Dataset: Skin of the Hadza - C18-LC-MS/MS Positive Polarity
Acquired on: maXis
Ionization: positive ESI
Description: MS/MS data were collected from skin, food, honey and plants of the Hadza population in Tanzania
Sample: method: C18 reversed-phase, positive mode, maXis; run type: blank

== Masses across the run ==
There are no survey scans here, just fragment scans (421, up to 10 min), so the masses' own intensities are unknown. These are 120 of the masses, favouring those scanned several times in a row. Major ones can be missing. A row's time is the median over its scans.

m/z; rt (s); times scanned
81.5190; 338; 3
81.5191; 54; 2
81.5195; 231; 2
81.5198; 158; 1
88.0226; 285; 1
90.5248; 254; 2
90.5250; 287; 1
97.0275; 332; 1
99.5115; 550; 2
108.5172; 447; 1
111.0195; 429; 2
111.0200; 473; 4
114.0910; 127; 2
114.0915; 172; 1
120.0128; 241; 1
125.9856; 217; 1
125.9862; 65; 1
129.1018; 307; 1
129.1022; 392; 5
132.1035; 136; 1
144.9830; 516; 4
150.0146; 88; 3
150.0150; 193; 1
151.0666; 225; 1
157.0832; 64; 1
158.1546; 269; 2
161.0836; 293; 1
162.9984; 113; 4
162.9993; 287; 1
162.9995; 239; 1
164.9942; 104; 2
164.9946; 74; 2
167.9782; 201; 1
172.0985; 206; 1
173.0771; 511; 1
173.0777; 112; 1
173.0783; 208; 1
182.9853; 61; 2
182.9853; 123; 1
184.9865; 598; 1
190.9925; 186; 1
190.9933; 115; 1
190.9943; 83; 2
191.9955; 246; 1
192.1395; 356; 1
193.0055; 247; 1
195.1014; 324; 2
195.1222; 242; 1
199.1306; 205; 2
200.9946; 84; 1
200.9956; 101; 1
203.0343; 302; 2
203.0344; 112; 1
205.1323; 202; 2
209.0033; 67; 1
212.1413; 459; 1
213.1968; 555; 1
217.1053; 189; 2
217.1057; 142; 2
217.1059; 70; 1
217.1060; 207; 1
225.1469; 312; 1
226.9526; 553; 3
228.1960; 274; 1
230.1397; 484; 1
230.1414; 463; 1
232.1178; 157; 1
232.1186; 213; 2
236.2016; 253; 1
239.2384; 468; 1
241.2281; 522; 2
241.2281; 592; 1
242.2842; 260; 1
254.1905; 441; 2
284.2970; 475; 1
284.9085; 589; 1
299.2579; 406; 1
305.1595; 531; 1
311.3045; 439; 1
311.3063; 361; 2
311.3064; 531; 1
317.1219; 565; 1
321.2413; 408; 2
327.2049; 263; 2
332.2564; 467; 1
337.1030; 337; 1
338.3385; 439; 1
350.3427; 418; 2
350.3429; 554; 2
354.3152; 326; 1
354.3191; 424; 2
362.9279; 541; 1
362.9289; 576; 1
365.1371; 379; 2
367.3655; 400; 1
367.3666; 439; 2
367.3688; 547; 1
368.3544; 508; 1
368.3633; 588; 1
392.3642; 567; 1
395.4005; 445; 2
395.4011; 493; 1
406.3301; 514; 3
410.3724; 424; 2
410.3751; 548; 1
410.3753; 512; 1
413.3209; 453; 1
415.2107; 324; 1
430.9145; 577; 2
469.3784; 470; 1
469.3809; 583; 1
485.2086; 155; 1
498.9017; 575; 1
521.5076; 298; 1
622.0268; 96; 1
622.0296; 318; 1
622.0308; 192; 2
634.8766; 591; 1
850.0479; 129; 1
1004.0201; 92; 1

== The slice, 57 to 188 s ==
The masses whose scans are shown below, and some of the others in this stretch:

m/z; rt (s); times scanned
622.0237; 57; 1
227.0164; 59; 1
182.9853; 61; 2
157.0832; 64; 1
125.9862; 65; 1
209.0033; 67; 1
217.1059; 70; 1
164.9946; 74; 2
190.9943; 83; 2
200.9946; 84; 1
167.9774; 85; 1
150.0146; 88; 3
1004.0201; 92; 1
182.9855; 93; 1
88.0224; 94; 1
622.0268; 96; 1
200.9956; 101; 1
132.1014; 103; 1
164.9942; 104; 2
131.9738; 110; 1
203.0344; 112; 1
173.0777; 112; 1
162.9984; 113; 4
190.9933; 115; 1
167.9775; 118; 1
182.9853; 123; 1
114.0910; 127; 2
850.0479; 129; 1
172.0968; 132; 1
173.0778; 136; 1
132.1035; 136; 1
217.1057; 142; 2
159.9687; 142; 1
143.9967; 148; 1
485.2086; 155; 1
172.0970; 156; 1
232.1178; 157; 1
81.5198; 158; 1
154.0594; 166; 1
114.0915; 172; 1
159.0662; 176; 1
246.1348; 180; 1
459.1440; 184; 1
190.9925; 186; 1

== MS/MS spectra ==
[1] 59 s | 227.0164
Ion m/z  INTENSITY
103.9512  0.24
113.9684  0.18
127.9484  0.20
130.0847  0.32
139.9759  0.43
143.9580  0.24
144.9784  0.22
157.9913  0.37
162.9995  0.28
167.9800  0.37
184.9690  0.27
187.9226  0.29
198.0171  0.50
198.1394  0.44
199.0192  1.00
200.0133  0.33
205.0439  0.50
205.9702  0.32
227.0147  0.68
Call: Losses from the precursor: C3H6 to 184.9690, CH2O2 + H2O to 162.9995. No confident formula. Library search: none.

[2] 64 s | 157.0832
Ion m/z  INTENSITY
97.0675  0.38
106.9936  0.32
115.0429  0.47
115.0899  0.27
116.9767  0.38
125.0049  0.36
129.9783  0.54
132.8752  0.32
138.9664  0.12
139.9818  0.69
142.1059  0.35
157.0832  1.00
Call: Ion formula probably C6H14NaO3+. This spectrum alone may not be enough to confirm it. Some main peaks are unassigned, so the spectrum may be mixed.

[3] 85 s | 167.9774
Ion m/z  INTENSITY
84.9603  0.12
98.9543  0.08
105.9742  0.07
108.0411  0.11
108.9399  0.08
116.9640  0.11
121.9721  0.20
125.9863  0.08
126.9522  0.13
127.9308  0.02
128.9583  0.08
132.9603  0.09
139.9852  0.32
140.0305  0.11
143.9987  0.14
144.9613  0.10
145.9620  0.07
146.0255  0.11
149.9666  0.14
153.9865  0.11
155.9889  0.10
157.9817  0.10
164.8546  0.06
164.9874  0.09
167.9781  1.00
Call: Losses from the precursor: H2O to 149.9666, CH2O2 to 121.9721. No confident formula. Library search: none.

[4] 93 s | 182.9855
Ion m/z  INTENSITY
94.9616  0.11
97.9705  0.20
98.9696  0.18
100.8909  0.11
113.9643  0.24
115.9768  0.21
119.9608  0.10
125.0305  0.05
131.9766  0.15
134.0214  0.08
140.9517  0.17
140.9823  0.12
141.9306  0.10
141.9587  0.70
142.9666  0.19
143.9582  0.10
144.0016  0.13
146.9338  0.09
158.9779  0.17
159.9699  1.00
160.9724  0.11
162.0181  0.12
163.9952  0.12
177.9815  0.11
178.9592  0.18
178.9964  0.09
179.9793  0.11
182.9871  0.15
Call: Reads as inorganic or metal-containing ion.

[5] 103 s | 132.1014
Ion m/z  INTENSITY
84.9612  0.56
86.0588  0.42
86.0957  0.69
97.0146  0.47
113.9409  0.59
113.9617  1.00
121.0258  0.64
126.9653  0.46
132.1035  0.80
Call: Ion formula probably C6H14NO2+. Some main peaks are unassigned, so the spectrum may be mixed.

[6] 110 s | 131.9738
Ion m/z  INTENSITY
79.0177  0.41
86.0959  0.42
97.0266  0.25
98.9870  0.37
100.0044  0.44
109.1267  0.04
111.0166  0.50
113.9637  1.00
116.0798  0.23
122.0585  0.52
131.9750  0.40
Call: Losses from the precursor: H2O to 113.9637. No confident formula. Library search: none.

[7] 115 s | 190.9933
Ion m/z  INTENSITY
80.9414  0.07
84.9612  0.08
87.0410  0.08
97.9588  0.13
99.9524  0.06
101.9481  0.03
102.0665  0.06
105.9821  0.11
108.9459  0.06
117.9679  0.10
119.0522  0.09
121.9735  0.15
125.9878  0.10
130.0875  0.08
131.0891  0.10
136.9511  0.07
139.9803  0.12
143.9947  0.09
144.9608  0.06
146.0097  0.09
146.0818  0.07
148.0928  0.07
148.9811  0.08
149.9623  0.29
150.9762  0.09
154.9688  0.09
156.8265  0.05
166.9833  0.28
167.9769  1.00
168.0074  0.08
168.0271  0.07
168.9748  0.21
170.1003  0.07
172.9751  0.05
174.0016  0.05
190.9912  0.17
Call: No confident formula. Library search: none.

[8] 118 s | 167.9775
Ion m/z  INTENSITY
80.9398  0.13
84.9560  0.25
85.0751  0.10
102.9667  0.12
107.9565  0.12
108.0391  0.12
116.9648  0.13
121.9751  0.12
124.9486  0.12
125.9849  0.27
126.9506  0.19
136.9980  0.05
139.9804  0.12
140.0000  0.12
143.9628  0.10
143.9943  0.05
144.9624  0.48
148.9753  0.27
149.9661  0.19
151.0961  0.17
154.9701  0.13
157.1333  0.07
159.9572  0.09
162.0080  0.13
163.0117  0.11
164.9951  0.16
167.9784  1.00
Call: Losses from the precursor: H2O to 149.9661, C2H4O2 to 107.9565. No confident formula. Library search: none.

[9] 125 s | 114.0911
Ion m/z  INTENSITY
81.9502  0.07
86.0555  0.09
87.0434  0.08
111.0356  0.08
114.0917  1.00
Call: Ion formula probably C6H12NO+.

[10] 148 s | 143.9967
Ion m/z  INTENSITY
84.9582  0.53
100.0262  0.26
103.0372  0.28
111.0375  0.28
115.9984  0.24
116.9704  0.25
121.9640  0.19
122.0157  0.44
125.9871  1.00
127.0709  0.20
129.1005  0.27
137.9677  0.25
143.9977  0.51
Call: Reads as inorganic or metal-containing ion. A better scan would help confirm this.

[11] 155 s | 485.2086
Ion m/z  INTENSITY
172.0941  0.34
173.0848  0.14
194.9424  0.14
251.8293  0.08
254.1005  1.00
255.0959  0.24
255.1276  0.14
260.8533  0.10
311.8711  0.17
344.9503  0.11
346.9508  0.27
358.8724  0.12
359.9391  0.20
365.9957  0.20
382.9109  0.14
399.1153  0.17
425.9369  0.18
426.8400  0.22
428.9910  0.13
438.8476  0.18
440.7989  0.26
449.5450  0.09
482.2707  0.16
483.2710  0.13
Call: Ion formula probably C20H34N2NaO10+. This ion alone may not settle the call. Some main peaks are unassigned, so the spectrum may be mixed.

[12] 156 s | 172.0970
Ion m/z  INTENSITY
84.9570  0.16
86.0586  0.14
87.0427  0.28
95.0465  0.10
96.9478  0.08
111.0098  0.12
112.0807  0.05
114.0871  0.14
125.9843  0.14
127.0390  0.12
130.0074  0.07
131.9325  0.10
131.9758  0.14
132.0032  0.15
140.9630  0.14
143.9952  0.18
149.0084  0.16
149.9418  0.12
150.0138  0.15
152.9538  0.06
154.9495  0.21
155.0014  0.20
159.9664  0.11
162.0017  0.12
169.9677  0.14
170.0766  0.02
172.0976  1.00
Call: Ion formula probably C8H14NO3+. Some main peaks are unassigned, so the spectrum may be mixed.

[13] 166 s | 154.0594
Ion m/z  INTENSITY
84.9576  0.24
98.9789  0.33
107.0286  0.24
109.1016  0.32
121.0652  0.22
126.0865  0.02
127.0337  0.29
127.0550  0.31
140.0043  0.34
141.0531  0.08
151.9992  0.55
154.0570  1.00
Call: No confident formula. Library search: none.

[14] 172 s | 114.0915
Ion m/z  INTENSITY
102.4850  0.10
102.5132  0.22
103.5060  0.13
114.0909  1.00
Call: Composition C6H12NO+; not identified further. A better scan would help confirm this.

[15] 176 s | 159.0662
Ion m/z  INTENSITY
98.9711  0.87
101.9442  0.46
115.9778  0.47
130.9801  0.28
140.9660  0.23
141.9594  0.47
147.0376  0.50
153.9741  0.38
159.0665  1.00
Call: Ion formula probably C7H11O4+. A better scan would help confirm this. Some main peaks are unassigned, so the spectrum may be mixed.

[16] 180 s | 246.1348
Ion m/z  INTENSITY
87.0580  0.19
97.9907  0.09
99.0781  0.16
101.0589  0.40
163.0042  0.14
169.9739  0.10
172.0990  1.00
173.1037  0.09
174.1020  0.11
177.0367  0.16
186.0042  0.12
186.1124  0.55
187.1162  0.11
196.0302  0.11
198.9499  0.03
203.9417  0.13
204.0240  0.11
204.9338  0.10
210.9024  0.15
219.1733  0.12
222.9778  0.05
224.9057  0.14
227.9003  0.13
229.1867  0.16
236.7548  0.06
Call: C11H20NO5+; most likely C11H19NO5 as [M+H]+. No structure assigned. Some main peaks are unassigned, so the spectrum may be mixed.

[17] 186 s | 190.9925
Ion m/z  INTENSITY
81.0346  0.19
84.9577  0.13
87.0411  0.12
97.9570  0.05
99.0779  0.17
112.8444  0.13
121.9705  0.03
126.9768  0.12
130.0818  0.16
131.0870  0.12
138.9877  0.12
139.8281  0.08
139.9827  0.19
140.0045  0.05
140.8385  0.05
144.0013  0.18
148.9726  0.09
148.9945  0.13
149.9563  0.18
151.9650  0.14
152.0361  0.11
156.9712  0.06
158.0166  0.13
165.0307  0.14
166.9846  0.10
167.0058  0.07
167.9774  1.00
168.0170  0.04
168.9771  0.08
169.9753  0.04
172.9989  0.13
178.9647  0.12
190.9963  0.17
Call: Losses from the precursor: CH2O2 + H2O to 126.9768. No confident formula. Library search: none.

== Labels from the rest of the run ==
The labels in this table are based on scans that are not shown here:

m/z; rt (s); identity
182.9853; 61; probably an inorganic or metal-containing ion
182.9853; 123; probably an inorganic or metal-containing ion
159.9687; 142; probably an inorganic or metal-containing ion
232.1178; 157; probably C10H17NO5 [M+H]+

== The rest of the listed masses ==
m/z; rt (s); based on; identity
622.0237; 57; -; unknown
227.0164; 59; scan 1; unknown
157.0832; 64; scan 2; tentatively C6H14NaO3+ (the spectrum may be mixed)
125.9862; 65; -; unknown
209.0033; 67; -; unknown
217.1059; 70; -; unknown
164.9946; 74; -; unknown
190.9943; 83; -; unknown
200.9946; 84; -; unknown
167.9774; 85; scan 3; unknown
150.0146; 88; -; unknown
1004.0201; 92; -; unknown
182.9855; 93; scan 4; probably an inorganic or metal-containing ion
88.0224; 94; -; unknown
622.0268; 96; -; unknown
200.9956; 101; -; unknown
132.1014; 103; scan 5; tentatively C6H14NO2+ (the spectrum may be mixed)
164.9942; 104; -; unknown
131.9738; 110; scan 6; unknown
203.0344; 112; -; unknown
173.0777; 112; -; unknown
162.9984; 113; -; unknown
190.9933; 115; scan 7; unknown
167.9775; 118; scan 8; unknown
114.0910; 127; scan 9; tentatively C6H12NO+
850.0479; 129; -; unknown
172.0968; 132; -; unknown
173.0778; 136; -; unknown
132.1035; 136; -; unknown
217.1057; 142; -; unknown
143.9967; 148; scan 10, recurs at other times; probably an inorganic or metal-containing ion (perhaps background, or a peak's tail)
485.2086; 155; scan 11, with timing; probably [2M+Na]+ of the molecule that gives 232.1178 (C10H17NO5)
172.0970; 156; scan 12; tentatively C8H14NO3+ (the spectrum may be mixed)
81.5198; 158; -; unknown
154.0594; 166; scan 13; unknown
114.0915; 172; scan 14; probably C6H12NO+
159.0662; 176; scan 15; tentatively C7H11O4+ (the spectrum may be mixed)
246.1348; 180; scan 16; probably C11H19NO5 [M+H]+ (the spectrum may be mixed)
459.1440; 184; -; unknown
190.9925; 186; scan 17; unknown

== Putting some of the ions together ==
- At 157 s, 2 masses probably come from one molecule, C10H17NO5: 232.1178 [M+H]+ and 485.2086 [2M+Na]+.